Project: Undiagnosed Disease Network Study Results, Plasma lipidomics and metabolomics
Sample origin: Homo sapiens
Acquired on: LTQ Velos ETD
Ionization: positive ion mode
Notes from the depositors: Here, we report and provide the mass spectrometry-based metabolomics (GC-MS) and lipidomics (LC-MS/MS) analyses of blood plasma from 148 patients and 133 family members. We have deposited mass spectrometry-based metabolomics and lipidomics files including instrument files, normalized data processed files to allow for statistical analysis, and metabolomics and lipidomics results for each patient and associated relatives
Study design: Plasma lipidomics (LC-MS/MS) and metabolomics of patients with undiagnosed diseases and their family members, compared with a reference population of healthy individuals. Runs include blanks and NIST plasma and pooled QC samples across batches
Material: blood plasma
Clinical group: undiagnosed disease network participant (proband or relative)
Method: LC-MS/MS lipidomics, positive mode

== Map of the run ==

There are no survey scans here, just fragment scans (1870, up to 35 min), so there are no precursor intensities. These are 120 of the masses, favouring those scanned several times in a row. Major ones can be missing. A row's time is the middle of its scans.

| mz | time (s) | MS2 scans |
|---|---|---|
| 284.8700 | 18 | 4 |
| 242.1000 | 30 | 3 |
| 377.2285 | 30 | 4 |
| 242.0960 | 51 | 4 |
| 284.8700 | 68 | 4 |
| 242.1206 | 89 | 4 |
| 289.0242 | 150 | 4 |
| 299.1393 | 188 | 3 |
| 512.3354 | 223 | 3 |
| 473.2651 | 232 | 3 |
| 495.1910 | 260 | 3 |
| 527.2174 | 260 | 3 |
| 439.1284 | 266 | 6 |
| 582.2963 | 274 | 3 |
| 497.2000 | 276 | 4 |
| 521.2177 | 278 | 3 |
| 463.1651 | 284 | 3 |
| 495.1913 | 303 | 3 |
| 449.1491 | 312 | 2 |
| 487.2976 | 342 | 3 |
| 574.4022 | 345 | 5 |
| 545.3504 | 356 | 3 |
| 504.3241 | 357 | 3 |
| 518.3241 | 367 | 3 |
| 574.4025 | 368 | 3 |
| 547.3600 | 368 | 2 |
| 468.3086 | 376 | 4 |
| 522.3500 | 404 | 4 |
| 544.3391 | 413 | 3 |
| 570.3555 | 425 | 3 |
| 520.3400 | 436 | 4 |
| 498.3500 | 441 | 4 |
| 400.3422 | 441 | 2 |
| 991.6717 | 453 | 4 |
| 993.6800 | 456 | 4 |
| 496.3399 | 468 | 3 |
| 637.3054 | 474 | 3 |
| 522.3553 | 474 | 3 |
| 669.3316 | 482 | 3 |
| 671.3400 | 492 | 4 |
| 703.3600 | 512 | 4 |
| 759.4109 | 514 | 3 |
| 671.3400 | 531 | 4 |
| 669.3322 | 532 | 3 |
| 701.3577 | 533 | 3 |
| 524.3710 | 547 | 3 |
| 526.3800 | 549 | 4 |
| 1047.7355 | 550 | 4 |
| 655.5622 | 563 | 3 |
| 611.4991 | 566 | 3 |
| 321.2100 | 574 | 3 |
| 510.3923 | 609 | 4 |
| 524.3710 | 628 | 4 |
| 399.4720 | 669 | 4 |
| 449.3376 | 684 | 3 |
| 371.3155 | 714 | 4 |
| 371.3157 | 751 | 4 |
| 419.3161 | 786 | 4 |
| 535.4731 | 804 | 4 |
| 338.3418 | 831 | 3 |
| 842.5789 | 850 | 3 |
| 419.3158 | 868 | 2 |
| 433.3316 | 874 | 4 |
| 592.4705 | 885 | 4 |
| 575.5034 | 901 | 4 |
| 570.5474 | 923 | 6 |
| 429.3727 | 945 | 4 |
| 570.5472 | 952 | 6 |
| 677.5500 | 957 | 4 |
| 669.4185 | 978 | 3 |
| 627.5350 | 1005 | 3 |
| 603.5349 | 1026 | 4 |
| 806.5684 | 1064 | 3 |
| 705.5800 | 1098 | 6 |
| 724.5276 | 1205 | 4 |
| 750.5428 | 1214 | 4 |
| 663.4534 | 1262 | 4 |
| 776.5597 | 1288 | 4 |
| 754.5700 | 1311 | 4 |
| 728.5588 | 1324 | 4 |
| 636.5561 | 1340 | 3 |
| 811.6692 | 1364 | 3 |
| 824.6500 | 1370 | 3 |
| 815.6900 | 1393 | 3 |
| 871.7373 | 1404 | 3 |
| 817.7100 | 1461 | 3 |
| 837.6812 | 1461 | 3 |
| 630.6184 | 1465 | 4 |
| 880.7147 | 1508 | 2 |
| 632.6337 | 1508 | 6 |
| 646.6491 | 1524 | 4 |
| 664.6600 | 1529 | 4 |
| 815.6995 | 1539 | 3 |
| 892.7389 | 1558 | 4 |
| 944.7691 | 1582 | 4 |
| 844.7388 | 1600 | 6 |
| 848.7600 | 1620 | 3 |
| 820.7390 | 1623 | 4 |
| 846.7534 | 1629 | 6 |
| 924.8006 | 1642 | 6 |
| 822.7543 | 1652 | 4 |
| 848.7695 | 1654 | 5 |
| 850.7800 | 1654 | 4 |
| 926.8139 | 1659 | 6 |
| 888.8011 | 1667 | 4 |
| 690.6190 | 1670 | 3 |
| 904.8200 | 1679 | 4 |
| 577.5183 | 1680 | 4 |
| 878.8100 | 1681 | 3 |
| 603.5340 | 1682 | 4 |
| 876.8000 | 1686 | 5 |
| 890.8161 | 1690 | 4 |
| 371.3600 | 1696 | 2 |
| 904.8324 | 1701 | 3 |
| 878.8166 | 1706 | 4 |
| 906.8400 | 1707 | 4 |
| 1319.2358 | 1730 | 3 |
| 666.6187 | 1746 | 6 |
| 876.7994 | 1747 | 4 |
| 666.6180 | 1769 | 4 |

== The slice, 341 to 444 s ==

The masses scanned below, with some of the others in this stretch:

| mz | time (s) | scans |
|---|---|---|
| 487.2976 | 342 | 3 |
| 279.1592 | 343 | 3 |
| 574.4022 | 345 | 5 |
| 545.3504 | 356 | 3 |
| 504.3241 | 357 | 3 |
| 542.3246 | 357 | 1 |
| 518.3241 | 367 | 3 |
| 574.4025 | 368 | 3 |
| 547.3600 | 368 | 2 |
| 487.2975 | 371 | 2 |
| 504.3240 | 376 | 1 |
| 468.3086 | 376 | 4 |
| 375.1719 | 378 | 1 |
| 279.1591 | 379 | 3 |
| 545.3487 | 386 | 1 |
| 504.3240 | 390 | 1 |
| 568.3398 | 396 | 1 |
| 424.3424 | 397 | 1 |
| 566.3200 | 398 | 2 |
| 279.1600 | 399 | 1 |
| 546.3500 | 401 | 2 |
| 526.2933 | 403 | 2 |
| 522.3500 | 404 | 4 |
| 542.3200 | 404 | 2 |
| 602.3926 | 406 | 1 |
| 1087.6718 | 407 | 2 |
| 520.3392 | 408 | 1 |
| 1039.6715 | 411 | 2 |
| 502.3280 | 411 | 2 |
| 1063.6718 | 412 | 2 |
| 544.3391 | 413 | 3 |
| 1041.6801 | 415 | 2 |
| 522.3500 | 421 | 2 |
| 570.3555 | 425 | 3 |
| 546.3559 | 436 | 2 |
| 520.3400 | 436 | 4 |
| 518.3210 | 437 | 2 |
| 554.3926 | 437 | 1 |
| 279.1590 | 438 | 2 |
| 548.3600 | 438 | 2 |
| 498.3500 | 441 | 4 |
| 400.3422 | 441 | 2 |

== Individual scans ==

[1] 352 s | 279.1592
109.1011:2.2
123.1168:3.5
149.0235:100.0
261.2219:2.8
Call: [M+H]+ of C16H22O4; a weak lead is Dibutyl phthalate, CCCCOC(=O)c1ccccc1C(=O)OCCCC or something close to it. Likely class: Benzene and substituted derivatives.
Peaks: m/z 149.0235 C8H5O3+

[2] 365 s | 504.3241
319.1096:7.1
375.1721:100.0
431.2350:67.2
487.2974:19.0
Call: Ion formula probably C29H47NO4P+.
Peaks: m/z 487.2974 C29H44O4P+ loss of NH3; m/z 431.2350 C25H36O4P+ loss of C4H11N; m/z 375.1721 C21H28O4P+; m/z 319.1096 C17H20O4P+
Structure candidates for C29H43O4P [M+NH4]+, most likely first: CC(C)(C)c1cc2c(c(C(C)(C)C)c1)OP(=O)(O)Oc1c(cc(C(C)(C)C)cc1C(C)(C)C)C2, p=0.47; other, p=0.53

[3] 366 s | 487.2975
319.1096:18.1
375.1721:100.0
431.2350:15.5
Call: Tentatively CC(C)(C)c1cc2c(c(C(C)(C)C)c1)OP(=O)(O)Oc1c(cc(C(C)(C)C)cc1C(C)(C)C)C2 (C29H43O4P, [M+H]+).
Peaks: m/z 431.2350 C25H36O4P+ loss of C4H8; m/z 375.1721 C21H28O4P+; m/z 319.1096 C17H20O4P+
Structure candidates for C29H43O4P [M+H]+, most likely first: CC(C)(C)c1cc2c(c(C(C)(C)C)c1)OP(=O)(O)Oc1c(cc(C(C)(C)C)cc1C(C)(C)C)C2, p=0.54; CC(C)(C)c1ccc2c(C(C)(C)C)c1Cc1c(C(C)(C)C)ccc(c1C(C)(C)C)OP(=O)(O)O2, p=0.04; COP1(=O)Oc2c(cc(C(C)(C)C)cc2C(C)(C)C)-c2cc(C(C)(C)C)cc(C(C)(C)C)c2O1, p=0.04; CC(C)(C)c1cc2c(c(C(C)(C)C)c1)Cc1c(cc(C(C)(C)C)cc1C(C)(C)C)OP(=O)(O)O2, p=0.04; other, p=0.34

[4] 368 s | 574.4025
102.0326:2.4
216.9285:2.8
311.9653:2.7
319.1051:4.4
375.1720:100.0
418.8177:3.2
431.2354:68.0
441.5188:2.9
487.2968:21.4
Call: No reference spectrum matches. Tentative formulas, best first: C34H57NO4P+ 0.82. If C34H57NO4P+: assigned ions: 487.2968 C29H44O4P+, 431.2354 C25H36O4P+, 375.1720 C21H28O4P+.

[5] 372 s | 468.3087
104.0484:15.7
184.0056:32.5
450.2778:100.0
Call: Ion formula C22H47NO7P+; adduct and structure open. A better scan would help confirm this.

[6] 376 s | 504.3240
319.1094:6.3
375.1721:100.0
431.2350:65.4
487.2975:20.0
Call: Appears at about the same time as scan 3, and the two masses fit one molecule, C29H43O4P, as [M+H]+ there and [M+NH4]+ here. The ion is then C29H47NO4P+.
Peaks: m/z 487.2975 C29H44O4P+ loss of NH3; m/z 431.2350 C25H36O4P+ loss of C4H11N; m/z 375.1721 C21H28O4P+; m/z 319.1094 C17H20O4P+
Structure candidates for C29H43O4P [M+NH4]+, most likely first: CC(C)(C)c1cc2c(c(C(C)(C)C)c1)OP(=O)(O)Oc1c(cc(C(C)(C)C)cc1C(C)(C)C)C2, p=0.47; other, p=0.53

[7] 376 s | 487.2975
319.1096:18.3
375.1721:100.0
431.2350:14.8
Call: Tentatively CC(C)(C)c1cc2c(c(C(C)(C)C)c1)OP(=O)(O)Oc1c(cc(C(C)(C)C)cc1C(C)(C)C)C2 (C29H43O4P, [M+H]+).
Peaks: m/z 431.2350 C25H36O4P+ loss of C4H8; m/z 375.1721 C21H28O4P+; m/z 319.1096 C17H20O4P+
Structure candidates for C29H43O4P [M+H]+, most likely first: CC(C)(C)c1cc2c(c(C(C)(C)C)c1)OP(=O)(O)Oc1c(cc(C(C)(C)C)cc1C(C)(C)C)C2, p=0.54; CC(C)(C)c1ccc2c(C(C)(C)C)c1Cc1c(C(C)(C)C)ccc(c1C(C)(C)C)OP(=O)(O)O2, p=0.04; COP1(=O)Oc2c(cc(C(C)(C)C)cc2C(C)(C)C)-c2cc(C(C)(C)C)cc(C(C)(C)C)c2O1, p=0.04; CC(C)(C)c1cc2c(c(C(C)(C)C)c1)Cc1c(cc(C(C)(C)C)cc1C(C)(C)C)OP(=O)(O)O2, p=0.04; other, p=0.34

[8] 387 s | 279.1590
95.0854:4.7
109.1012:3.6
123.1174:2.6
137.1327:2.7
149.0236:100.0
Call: [M+H]+ of C16H22O4; a weak lead is Dibutyl phthalate, CCCCOC(=O)c1ccccc1C(=O)OCCCC or something close to it.
Peaks: m/z 149.0236 C8H5O3+; m/z 95.0854 C7H11+

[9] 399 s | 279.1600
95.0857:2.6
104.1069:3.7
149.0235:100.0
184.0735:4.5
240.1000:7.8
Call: [M+H]+ of C16H22O4; a weak lead is Dibutyl phthalate, CCCCOC(=O)c1ccccc1C(=O)OCCCC or something close to it.
Peaks: m/z 149.0235 C8H5O3+

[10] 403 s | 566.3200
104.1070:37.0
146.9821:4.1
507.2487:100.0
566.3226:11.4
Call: Probably LPC 20:4, C28H50NO7P, as [M+Na]+.
Peaks: m/z 566.3226 C28H50NNaO7P+ precursor; m/z 507.2487 C25H41NaO7P+ loss of C3H9N; m/z 146.9821 C2H5NaO4P+; m/z 104.1070 C5H14NO+

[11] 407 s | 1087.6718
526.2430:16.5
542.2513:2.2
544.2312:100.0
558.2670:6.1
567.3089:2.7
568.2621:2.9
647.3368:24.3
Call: Ion formula C56H101N2O14P2+; adduct and structure open. A better scan would help confirm this. Much of the strong signal is not assigned to this ion.

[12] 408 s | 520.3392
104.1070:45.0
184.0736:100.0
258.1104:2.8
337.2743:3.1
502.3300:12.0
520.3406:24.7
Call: [M+H]+ of LPC 18:2, C26H50NO7P (rule-based lipid annotation).
Peaks: m/z 520.3406 C26H51NO7P+ precursor; m/z 502.3300 C26H49NO6P+ loss of H2O; m/z 184.0736 C5H15NO4P+; m/z 104.1070 C5H14NO+

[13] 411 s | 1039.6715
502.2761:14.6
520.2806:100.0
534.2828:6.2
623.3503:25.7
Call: Comes out with scan 12, and together they fit one molecule, C26H50NO7P, as [M+H]+ there and [2M+H]+ here. So this ion is probably C52H101N2O14P2+.

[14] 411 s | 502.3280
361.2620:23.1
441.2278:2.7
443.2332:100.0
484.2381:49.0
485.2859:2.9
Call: Ion formula probably C26H49NO6P+. A better scan would help confirm this. Much of the strong signal is not assigned to this ion.

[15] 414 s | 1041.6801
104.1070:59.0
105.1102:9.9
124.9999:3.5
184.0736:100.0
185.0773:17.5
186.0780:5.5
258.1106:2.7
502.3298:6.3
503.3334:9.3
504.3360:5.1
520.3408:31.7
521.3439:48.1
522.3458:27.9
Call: Ion formula probably C52H101N2O14P2+. The selected precursor is its M+2 isotope peak.

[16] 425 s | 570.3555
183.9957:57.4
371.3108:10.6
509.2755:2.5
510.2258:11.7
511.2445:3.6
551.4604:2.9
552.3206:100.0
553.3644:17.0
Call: Ion formula C30H53NO7P+; adduct and structure open. A better scan would help confirm this.
Peaks: m/z 552.3206 C30H49O7P+•

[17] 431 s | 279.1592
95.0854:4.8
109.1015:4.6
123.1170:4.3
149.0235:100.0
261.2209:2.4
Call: [M+H]+ of C16H22O4; a weak lead is Dibutyl phthalate, CCCCOC(=O)c1ccccc1C(=O)OCCCC or something close to it.
Peaks: m/z 149.0235 C8H5O3+; m/z 123.1170 C9H15+; m/z 109.1015 C8H13+; m/z 95.0854 C7H11+

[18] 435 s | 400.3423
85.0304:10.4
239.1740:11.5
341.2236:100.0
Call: Ion formula probably C23H46NO4+. Much of the strong signal is not assigned to this ion.

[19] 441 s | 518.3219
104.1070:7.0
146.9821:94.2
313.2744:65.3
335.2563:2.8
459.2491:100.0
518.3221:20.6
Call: A weak lead: LPC 16:0, C24H50NO7P, [M+Na]+.
Peaks: m/z 518.3221 C24H50NNaO7P+ precursor; m/z 459.2491 C21H41NaO7P+ loss of C3H9N; m/z 313.2744 C19H37O3+; m/z 146.9821 C2H5NaO4P+; m/z 104.1070 C5H14NO+

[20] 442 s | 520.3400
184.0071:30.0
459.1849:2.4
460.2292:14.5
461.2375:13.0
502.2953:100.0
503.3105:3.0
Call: Ion formula C26H51NO7P+; adduct and structure open. A better scan would help confirm this. Much of the strong signal is not assigned to this ion.

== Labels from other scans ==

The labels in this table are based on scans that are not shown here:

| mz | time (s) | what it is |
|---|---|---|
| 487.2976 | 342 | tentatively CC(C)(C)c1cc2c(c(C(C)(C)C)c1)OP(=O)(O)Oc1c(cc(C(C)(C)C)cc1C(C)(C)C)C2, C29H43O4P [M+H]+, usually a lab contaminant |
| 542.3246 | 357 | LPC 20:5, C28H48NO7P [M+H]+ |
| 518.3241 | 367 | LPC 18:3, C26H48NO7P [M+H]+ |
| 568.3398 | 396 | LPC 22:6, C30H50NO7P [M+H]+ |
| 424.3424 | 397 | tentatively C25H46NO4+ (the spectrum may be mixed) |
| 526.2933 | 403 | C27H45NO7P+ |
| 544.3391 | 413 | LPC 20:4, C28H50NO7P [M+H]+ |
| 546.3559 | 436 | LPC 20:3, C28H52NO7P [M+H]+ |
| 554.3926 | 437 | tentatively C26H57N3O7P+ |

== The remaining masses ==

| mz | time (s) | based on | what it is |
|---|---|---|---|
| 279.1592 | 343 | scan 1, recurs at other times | tentatively Dibutyl phthalate or an isomer, C16H22O4 [M+H]+, usually a lab contaminant (perhaps background, or a peak's tail) |
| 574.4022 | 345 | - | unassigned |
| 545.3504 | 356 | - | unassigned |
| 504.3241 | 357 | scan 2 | tentatively C29H47NO4P+ |
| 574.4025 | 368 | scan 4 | unassigned |
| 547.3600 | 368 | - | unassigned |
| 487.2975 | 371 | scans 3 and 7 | tentatively CC(C)(C)c1cc2c(c(C(C)(C)C)c1)OP(=O)(O)Oc1c(cc(C(C)(C)C)cc1C(C)(C)C)C2, C29H43O4P [M+H]+, usually a lab contaminant |
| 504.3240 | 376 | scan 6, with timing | probably [M+NH4]+ of the molecule that gives 487.2975 (C29H43O4P), usually a lab contaminant |
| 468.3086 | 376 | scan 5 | probably C22H47NO7P+ |
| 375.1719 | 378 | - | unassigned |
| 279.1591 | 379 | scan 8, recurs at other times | tentatively Dibutyl phthalate or an isomer, C16H22O4 [M+H]+, usually a lab contaminant (perhaps background, or a peak's tail) |
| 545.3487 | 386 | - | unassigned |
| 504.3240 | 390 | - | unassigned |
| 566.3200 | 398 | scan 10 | likely LPC 20:4, C28H50NO7P [M+Na]+ |
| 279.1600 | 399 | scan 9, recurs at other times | tentatively Dibutyl phthalate or an isomer, C16H22O4 [M+H]+, usually a lab contaminant (perhaps background, or a peak's tail) |
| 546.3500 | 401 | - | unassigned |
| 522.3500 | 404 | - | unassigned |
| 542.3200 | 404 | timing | probably [M+Na]+ of the molecule that gives 520.3392 (LPC 18:2) |
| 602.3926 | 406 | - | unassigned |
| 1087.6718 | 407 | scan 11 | probably C56H101N2O14P2+ (the spectrum may be mixed) |
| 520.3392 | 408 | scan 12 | LPC 18:2, C26H50NO7P [M+H]+ |
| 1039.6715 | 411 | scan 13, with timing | probably [2M+H]+ of the molecule that gives 520.3392 (LPC 18:2) |
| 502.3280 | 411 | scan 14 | tentatively C26H49NO6P+ (the spectrum may be mixed) |
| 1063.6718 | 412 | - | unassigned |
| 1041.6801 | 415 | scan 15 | perhaps an isotope peak of C52H101N2O14P2+ |
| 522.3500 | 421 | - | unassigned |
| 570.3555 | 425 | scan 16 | probably C30H53NO7P+ |
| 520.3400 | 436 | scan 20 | probably C26H51NO7P+ (the spectrum may be mixed) |
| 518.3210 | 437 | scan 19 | tentatively LPC 16:0, C24H50NO7P [M+Na]+ |
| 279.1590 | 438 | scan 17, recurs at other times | tentatively Dibutyl phthalate or an isomer, C16H22O4 [M+H]+, usually a lab contaminant (perhaps background, or a peak's tail) |
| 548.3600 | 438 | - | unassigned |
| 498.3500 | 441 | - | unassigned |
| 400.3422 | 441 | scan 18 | tentatively C23H46NO4+ (the spectrum may be mixed) |

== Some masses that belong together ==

- At 371 s, 2 masses probably come from one molecule, tentatively CC(C)(C)c1cc2c(c(C(C)(C)C)c1)OP(=O)(O)Oc1c(cc(C(C)(C)C)cc1C(C)(C)C)C2 (C29H43O4P), usually a lab contaminant: 487.2975 [M+H]+ and 504.3240 [M+NH4]+.
- At 408 s, 3 masses probably come from one molecule, LPC 18:2 (C26H50NO7P): 520.3392 [M+H]+, 542.3200 [M+Na]+ and 1039.6715 [2M+H]+.